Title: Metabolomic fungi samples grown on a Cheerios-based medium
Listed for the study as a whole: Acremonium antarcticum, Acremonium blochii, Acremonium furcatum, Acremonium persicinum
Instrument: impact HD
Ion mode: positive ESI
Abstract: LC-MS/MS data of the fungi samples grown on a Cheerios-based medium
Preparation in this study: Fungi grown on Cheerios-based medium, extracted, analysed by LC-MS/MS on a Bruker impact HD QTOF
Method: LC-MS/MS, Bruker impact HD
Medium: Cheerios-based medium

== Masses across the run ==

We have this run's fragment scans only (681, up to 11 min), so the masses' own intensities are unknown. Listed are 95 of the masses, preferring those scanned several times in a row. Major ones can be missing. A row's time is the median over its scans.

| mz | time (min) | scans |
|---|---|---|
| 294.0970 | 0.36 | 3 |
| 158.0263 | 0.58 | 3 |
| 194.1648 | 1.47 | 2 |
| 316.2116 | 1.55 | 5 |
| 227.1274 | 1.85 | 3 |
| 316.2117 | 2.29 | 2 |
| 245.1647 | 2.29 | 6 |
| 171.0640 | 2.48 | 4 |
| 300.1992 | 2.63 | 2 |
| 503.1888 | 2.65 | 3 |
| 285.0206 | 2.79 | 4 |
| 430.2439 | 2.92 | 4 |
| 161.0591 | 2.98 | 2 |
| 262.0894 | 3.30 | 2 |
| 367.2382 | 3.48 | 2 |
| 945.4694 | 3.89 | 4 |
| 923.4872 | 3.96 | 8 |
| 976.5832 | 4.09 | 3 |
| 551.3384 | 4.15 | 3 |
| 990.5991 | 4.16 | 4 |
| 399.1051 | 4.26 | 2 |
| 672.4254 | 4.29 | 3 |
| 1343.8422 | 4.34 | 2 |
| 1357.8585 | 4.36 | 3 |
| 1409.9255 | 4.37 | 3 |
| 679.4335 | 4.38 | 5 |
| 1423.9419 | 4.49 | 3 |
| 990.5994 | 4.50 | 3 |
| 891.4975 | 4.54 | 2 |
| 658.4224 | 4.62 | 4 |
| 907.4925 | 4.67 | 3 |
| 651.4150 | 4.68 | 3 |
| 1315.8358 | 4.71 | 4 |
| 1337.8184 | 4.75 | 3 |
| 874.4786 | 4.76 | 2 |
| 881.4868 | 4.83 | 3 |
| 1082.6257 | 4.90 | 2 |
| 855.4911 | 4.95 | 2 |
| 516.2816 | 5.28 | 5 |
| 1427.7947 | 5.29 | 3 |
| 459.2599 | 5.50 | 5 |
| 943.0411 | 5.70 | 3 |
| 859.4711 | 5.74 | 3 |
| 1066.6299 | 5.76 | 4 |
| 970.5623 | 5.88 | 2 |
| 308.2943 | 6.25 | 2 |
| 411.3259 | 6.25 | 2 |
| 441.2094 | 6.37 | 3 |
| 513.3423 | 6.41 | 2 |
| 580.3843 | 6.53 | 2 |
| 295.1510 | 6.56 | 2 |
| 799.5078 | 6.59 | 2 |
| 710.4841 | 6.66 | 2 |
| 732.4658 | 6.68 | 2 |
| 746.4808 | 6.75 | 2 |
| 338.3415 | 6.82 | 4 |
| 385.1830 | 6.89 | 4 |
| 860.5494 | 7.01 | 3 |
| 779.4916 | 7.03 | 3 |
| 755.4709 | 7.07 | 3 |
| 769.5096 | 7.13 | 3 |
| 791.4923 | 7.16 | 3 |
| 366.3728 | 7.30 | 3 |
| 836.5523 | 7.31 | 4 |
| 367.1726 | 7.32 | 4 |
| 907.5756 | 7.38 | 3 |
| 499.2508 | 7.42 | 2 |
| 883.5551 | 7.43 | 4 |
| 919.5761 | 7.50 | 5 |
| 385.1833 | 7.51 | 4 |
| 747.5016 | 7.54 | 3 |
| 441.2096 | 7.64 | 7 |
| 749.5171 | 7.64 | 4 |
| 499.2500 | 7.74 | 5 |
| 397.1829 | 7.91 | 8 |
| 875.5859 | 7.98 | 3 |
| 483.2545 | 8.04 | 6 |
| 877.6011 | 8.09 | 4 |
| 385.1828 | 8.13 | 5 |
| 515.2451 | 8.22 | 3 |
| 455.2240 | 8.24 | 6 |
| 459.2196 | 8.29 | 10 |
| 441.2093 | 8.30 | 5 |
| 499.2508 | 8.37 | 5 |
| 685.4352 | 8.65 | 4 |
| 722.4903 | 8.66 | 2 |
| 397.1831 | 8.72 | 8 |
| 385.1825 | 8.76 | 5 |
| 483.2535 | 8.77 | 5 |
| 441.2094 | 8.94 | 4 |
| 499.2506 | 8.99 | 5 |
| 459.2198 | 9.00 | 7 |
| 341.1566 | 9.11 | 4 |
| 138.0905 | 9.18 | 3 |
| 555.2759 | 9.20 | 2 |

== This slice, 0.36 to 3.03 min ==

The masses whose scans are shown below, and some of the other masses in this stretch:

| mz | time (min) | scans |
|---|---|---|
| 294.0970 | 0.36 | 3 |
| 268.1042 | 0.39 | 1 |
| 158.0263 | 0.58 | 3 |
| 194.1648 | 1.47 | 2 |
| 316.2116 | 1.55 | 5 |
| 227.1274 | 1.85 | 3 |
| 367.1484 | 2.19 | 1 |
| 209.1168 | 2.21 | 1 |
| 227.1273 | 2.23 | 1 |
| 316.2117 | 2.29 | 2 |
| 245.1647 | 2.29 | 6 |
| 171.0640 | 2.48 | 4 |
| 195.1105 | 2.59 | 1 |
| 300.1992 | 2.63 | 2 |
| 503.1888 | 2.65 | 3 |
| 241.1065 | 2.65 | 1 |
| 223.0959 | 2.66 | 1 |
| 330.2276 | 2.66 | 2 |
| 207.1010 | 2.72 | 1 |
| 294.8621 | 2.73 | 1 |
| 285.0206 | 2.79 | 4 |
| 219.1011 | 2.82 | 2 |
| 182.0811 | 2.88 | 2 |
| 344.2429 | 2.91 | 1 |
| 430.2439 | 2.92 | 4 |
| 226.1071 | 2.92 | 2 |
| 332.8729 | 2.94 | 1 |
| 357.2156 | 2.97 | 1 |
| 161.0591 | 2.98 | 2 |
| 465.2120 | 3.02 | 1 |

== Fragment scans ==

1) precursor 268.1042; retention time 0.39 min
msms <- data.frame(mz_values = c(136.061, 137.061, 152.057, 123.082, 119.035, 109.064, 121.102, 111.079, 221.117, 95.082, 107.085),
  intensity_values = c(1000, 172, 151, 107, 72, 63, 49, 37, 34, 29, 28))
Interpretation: [M+H]+ of C10H13N5O4; best candidate, uncertain: Adenosine, Nc1ncnc2c1ncn2C1OC(CO)C(O)C1O. Confidence 0.56.
Ranked candidates for C10H13N5O4 [M+H]+:
  Adenosine, Nc1ncnc2c1ncn2C1OC(CO)C(O)C1O (0.56)
  something else (0.44)
Peaks:
  m/z 152.057 C5H6N5O+
  m/z 136.061 C5H6N5+
  m/z 119.035 C5H3N4+
  m/z 109.064 C7H9O+

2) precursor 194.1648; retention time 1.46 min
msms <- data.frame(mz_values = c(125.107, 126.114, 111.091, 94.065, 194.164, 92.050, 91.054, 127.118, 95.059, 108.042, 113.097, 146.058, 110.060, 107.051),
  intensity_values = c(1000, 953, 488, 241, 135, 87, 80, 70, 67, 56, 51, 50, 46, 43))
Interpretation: The ion is C11H20N3+. Confidence 0.99.
Peaks:
  m/z 194.164 C11H20N3+ precursor
  m/z 125.107 C7H13N2+ (C4H7N lost)
  m/z 111.091 C6H11N2+ (C5H9N lost)
  m/z 94.065 C6H8N+
  m/z 92.050 C6H6N+
  m/z 91.054 C7H7+

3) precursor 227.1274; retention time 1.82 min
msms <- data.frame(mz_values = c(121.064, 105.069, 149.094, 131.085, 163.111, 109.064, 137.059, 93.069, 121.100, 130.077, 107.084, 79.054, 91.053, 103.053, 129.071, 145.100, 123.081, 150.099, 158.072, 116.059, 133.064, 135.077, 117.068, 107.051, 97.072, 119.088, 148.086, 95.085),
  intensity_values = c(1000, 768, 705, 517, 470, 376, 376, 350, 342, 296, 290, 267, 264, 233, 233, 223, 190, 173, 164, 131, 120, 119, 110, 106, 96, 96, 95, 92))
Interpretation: C12H19O4+; most likely C12H18O4 as [M+H]+. No structure assigned. Confidence 0.97.
Ranked candidates for C12H18O4 [M+H]+:
  acremine A, CC(C)(O)C=CC1=CC(=O)C(C)(O)CC1O (0.10)
  something else (0.90)
Peaks:
  m/z 163.111 C11H15O+ (CH2O2 + H2O lost)
  m/z 158.072 C11H10O+•
  m/z 145.100 C11H13+
  m/z 137.059 C8H9O2+ (C4H10O2 lost)
  m/z 133.064 C9H9O+
  m/z 131.085 C10H11+
  m/z 130.077 C10H10+•
  m/z 123.081 C8H11O+
  m/z 121.100 C9H13+
  m/z 121.064 C8H9O+
  m/z 109.064 C7H9O+
  m/z 105.069 C8H9+
  m/z 103.053 C8H7+
  m/z 95.085 C7H11+
  m/z 93.069 C7H9+
  m/z 91.053 C7H7+
  m/z 79.054 C6H7+

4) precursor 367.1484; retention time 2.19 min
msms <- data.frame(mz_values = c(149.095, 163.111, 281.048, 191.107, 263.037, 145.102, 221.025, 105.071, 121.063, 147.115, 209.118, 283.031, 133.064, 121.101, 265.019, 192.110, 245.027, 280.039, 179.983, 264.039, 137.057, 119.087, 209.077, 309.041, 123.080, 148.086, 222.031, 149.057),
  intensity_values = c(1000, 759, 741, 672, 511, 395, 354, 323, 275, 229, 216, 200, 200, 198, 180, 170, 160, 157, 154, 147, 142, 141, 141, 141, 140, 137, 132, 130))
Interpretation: Fragments with one fitting formula: 163.111 C11H15O+, 148.086 C8H10N3+, 123.080 C8H11O+, 121.101 C9H13+.

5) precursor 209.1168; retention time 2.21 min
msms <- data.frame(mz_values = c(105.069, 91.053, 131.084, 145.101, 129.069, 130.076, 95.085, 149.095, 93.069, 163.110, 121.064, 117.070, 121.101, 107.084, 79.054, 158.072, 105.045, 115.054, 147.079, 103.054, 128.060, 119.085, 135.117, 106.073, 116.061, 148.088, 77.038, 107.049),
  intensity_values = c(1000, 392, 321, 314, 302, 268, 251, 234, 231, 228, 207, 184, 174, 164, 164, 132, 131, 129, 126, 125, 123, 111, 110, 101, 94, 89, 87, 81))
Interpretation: The ion is C12H17O3+. Confidence 1.00.
Peaks:
  m/z 163.110 C11H15O+ (CH2O2 lost)
  m/z 158.072 C11H10O+•
  m/z 149.095 C10H13O+ (C2H4O2 lost)
  m/z 147.079 C10H11O+ (C2H6O2 lost)
  m/z 145.101 C11H13+ (CH2O2 + H2O lost)
  m/z 135.117 C10H15+ (C2H2O3 lost)
  m/z 129.069 C10H9+
  m/z 121.101 C9H13+ (C3H4O3 lost)
  m/z 121.064 C8H9O+ (C4H8O2 lost)
  m/z 119.085 C9H11+ (C3H6O3 lost)
  m/z 117.070 C9H9+ (C3H8O3 lost)
  m/z 115.054 C9H7+
  m/z 107.084 C8H11+
  m/z 107.049 C7H7O+
  m/z 105.069 C8H9+
  m/z 103.054 C8H7+
  m/z 95.085 C7H11+
  m/z 93.069 C7H9+
  m/z 91.053 C7H7+
  m/z 79.054 C6H7+
  m/z 77.038 C6H5+

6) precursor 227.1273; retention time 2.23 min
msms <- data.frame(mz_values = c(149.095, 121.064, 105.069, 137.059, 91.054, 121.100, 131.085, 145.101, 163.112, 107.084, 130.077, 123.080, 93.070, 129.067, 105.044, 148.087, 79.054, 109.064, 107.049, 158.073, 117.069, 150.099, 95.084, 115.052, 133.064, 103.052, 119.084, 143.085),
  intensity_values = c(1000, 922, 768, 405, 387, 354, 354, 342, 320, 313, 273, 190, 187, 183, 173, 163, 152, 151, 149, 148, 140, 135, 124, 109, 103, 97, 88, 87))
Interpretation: C12H19O4+; most likely C12H18O4 as [M+H]+. No structure assigned. Confidence 0.98.
Ranked candidates for C12H18O4 [M+H]+:
  acremine A, CC(C)(O)C=CC1=CC(=O)C(C)(O)CC1O (0.10)
  something else (0.90)
Peaks:
  m/z 163.112 C11H15O+ (CH2O2 + H2O lost)
  m/z 158.073 C11H10O+•
  m/z 149.095 C10H13O+ (C2H6O3 lost)
  m/z 148.087 C10H12O+•
  m/z 145.101 C11H13+
  m/z 143.085 C11H11+
  m/z 137.059 C8H9O2+ (C4H10O2 lost)
  m/z 133.064 C9H9O+
  m/z 131.085 C10H11+
  m/z 130.077 C10H10+•
  m/z 123.080 C8H11O+
  m/z 121.064 C8H9O+
  m/z 117.069 C9H9+
  m/z 109.064 C7H9O+
  m/z 107.049 C7H7O+
  m/z 105.069 C8H9+
  m/z 93.070 C7H9+
  m/z 91.054 C7H7+
  m/z 79.054 C6H7+

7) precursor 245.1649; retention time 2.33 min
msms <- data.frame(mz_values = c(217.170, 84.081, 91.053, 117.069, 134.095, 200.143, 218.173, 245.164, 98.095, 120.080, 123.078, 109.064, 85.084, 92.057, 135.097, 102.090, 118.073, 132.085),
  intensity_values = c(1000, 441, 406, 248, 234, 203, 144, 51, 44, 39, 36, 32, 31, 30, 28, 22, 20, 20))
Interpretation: C15H21N2O+; most likely C15H20N2O as [M+H]+. No structure assigned. Confidence 0.97. Likely class: Carboxylic acids and derivatives.
Ranked candidates for C15H20N2O [M+H]+:
  Verruculotoxin, OC1=NC(Cc2ccccc2)CN2CCCCC12 (0.36)
  something else (0.64)
Peaks:
  m/z 245.164 C15H21N2O+ precursor
  m/z 217.170 C14H21N2+ (CO lost)
  m/z 200.143 C14H18N+ (CH3NO lost)
  m/z 134.095 C9H12N+
  m/z 117.069 C9H9+
  m/z 98.095 C6H12N+
  m/z 91.053 C7H7+
  m/z 84.081 C5H10N+

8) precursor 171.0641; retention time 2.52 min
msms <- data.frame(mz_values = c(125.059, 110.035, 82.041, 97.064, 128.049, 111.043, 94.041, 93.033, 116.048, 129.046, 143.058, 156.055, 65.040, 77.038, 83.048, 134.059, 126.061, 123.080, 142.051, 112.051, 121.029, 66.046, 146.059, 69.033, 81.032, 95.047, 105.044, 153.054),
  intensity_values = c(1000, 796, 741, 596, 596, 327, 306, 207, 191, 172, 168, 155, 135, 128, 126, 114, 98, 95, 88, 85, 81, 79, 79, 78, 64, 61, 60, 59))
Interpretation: Mass differences fit CH2O2 to 125.059, C2H4O2 to 111.043, C2H2O3 to 97.064. Fragments with one fitting formula: 156.055 C9H6N3+, 128.049 C9H6N+, 125.059 C7H9O2+, 111.043 C6H7O2+, 110.035 C4H4N3O+, 105.044 C6H5N2+, 97.064 C6H9O+, 69.033 C4H5O+.

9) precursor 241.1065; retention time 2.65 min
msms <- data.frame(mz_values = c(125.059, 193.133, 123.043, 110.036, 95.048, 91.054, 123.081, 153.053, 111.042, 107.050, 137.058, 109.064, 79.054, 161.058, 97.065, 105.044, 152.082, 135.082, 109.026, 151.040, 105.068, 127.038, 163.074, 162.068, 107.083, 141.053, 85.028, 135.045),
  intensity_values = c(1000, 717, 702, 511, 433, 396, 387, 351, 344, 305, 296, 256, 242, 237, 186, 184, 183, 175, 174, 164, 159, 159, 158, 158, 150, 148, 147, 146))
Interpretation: Ion formula probably C12H17O5+. Confidence 0.80.
Peaks:
  m/z 163.074 C10H11O2+ (C2H6O3 lost)
  m/z 153.053 C8H9O3+ (C4H8O2 lost)
  m/z 152.082 C9H12O2+•
  m/z 125.059 C7H9O2+
  m/z 123.043 C7H7O2+
  m/z 110.036 C6H6O2+•
  m/z 109.064 C7H9O+
  m/z 107.050 C7H7O+
  m/z 97.065 C6H9O+
  m/z 95.048 C6H7O+
  m/z 91.054 C7H7+
  m/z 85.028 C4H5O2+
  m/z 79.054 C6H7+

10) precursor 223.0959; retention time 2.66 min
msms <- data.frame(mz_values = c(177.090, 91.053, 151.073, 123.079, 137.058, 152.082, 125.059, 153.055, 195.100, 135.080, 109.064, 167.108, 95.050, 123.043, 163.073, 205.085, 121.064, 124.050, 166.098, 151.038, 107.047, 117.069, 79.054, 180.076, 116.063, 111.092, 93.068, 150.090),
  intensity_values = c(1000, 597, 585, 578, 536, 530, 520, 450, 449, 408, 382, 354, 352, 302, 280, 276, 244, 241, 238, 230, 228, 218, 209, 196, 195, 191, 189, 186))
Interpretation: The ion is C12H15O4+. Confidence 0.99.
Peaks:
  m/z 205.085 C12H13O3+ (H2O lost)
  m/z 177.090 C11H13O2+ (CH2O2 lost)
  m/z 166.098 C10H14O2+•
  m/z 153.055 C8H9O3+ (C4H6O lost)
  m/z 152.082 C9H12O2+•
  m/z 151.038 C8H7O3+ (C4H8O lost)
  m/z 135.080 C9H11O+ (C3H4O3 lost)
  m/z 125.059 C7H9O2+ (C5H6O2 lost)
  m/z 123.043 C7H7O2+
  m/z 121.064 C8H9O+
  m/z 117.069 C9H9+
  m/z 109.064 C7H9O+
  m/z 95.050 C6H7O+
  m/z 91.053 C7H7+
  m/z 79.054 C6H7+

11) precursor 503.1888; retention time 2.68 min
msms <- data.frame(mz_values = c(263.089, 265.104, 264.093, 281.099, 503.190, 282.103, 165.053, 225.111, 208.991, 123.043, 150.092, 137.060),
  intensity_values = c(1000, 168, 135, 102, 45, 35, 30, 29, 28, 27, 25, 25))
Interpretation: The ion is C24H32NaO10+. Confidence 0.97.
Peaks:
  m/z 503.190 C24H32NaO10+ precursor
  m/z 281.099 C12H18NaO6+
  m/z 265.104 C12H18NaO5+
  m/z 263.089 C12H16NaO5+

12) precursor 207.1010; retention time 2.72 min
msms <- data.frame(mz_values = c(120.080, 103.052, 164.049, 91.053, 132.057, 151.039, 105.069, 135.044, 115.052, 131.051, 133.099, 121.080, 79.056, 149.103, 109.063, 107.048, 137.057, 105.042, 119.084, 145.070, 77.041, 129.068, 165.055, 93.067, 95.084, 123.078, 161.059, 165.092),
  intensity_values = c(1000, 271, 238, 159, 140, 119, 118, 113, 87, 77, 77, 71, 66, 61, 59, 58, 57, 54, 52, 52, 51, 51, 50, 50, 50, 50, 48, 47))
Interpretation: Mass differences fit C4H8 to 151.039. Fragments with one fitting formula: 107.048 C7H7O+, 105.069 C8H9+.

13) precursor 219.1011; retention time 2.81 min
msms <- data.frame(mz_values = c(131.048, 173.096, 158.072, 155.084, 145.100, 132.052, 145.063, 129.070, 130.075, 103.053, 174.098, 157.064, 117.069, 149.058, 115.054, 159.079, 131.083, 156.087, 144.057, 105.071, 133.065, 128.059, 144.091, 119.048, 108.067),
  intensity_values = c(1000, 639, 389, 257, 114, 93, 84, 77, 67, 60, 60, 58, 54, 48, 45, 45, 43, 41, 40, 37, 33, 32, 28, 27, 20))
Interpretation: C13H15O3+; most likely C13H14O3 as [M+H]+. No structure assigned. Confidence 0.90.
Peaks:
  m/z 173.096 C12H13O+ (CH2O2 lost)
  m/z 158.072 C11H10O+•
  m/z 157.064 C11H9O+ (C2H6O2 lost)
  m/z 155.084 C12H11+ (CH2O2 + H2O lost)
  m/z 145.100 C11H13+ (C2H2O3 lost)
  m/z 145.063 C10H9O+ (C3H6O2 lost)
  m/z 131.048 C9H7O+ (C4H8O2 lost)
  m/z 129.070 C10H9+ (C3H6O3 lost)
  m/z 117.069 C9H9+
  m/z 115.054 C9H7+
  m/z 103.053 C8H7+

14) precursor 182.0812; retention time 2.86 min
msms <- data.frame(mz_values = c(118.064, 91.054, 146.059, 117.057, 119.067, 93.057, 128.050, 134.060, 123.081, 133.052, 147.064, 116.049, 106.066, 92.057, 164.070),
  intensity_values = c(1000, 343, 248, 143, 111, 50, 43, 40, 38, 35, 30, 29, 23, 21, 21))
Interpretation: C9H12NO3+; most likely C9H11NO3 as [M+H]+. No structure assigned. Confidence 0.99.
Ranked candidates for C9H11NO3 [M+H]+:
  O=C(O)c1ccccc1NCCO (0.23)
  something else (0.77)
Peaks:
  m/z 146.059 C9H8NO+ (2 H2O lost)
  m/z 134.060 C8H8NO+ (CH4O2 lost)
  m/z 118.064 C8H8N+ (CH2O2 + H2O lost)
  m/z 117.057 C8H7N+•
  m/z 91.054 C7H7+ (C2H5NO3 lost)

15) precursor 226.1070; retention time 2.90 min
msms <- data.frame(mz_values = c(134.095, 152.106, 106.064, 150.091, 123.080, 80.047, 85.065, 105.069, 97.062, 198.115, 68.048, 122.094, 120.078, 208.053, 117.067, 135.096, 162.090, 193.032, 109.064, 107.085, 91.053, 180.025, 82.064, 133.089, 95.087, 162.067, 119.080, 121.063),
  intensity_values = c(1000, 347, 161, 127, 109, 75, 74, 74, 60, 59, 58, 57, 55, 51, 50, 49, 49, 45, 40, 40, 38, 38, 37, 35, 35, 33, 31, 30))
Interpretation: The ion is C11H16NO4+. A better scan would help confirm this.

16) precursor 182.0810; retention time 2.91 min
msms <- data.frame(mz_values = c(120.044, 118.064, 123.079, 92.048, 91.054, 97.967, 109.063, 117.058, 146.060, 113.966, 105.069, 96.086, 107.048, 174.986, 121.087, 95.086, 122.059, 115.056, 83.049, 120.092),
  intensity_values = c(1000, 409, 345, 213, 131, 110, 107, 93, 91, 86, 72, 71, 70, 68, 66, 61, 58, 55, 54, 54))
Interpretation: C9H12NO3+; most likely C9H11NO3 as [M+H]+. No structure assigned.

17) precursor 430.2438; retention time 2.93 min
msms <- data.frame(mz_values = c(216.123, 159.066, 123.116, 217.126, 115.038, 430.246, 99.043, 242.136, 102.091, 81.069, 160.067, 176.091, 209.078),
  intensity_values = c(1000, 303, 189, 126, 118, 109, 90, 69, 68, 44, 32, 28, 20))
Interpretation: C21H36NO8+; most likely C21H35NO8 as [M+H]+. No structure assigned. A better scan would help confirm this. Confidence 0.77.
Ranked candidates for C21H35NO8 [M+H]+:
  COC(=O)CCC(=O)OCCN1C(C)(C)CC(OC(=O)CCC(=O)OC)CC1(C)C (0.35)
  something else (0.65)
Peaks:
  m/z 430.246 C21H36NO8+ precursor
  m/z 216.123 C10H18NO4+
  m/z 123.116 C9H15+
  m/z 115.038 C5H7O3+
  m/z 102.091 C5H12NO+
  m/z 99.043 C5H7O2+
  m/z 81.069 C6H9+

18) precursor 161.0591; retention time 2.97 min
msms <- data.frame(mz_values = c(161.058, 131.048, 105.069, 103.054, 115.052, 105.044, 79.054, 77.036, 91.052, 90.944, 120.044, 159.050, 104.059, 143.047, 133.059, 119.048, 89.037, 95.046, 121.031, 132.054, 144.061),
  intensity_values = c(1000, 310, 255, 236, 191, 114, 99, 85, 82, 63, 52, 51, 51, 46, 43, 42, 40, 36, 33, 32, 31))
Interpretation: The ion is C10H9O2+. Possibly formed in the source.

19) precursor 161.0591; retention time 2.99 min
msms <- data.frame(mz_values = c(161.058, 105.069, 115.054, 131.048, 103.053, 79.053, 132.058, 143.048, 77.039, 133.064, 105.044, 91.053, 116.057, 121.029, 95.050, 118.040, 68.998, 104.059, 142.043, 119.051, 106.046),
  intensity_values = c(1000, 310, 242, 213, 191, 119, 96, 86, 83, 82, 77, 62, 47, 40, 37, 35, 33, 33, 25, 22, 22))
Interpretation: C10H9O2+; most likely C10H8O2 as [M+H]+. No structure assigned. Confidence 0.83.
Ranked candidates for C10H8O2 [M+H]+:
  6-Methylcoumarin, Cc1ccc2oc(=O)ccc2c1 (0.21)
  7-Methylcoumarin, Cc1ccc2ccc(=O)oc2c1 (0.10)
  something else (0.69)
Peaks:
  m/z 161.058 C10H9O2+ precursor
  m/z 143.048 C10H7O+ (H2O lost)
  m/z 133.064 C9H9O+ (CO lost)
  m/z 132.058 C9H8O+•
  m/z 131.048 C9H7O+ (CH2O lost)
  m/z 121.029 C7H5O2+ (C3H4 lost)
  m/z 118.040 C8H6O+•
  m/z 115.054 C9H7+ (CH2O2 lost)
  m/z 105.069 C8H9+ (C2O2 lost)
  m/z 103.053 C8H7+ (C2H2O2 lost)
  m/z 91.053 C7H7+ (C3H2O2 lost)
  m/z 79.053 C6H7+ (C4H2O2 lost)
  m/z 77.039 C6H5+ (C4H4O2 lost)
  m/z 68.998 C3HO2+ (C7H8 lost)

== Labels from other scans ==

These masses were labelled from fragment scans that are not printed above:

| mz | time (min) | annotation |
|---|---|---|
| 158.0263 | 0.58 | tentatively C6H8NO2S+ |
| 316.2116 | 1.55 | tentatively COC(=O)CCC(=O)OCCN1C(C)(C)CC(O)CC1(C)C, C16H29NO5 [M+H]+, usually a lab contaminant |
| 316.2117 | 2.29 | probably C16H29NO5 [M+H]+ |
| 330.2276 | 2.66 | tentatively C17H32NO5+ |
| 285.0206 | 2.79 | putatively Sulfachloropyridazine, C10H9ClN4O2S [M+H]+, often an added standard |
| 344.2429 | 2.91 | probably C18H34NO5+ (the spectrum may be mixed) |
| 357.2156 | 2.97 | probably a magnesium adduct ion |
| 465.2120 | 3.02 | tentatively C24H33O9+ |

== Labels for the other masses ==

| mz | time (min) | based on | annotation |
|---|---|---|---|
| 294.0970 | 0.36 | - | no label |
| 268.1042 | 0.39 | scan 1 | tentatively Adenosine, C10H13N5O4 [M+H]+ |
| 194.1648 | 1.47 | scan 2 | C11H20N3+ |
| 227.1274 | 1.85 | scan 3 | probably C12H18O4 [M+H]+ |
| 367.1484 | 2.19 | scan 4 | no label |
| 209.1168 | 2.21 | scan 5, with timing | probably [M+H-H2O]+ of the molecule that gives 227.1273 (C12H18O4) |
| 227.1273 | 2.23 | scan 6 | probably C12H18O4 [M+H]+ |
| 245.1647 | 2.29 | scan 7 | probably C15H20N2O [M+H]+ |
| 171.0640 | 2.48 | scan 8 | no label |
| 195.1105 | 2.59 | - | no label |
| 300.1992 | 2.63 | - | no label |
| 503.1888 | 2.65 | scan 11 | C24H32NaO10+ |
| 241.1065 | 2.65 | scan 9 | tentatively C12H17O5+ |
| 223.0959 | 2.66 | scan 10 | C12H15O4+ |
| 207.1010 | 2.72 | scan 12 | no label |
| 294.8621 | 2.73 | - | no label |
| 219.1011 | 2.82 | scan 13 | probably C13H14O3 [M+H]+ |
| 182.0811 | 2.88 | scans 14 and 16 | probably C9H11NO3 [M+H]+ |
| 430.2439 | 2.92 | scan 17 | probably C21H35NO8 [M+H]+ |
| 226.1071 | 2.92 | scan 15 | probably C11H16NO4+ |
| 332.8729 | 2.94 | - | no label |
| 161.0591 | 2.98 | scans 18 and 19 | probably C10H8O2 [M+H]+ |

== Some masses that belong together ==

- At 2.23 min, 2 masses probably come from one molecule, C12H18O4: 227.1273 [M+H]+ and 209.1168 [M+H-H2O]+.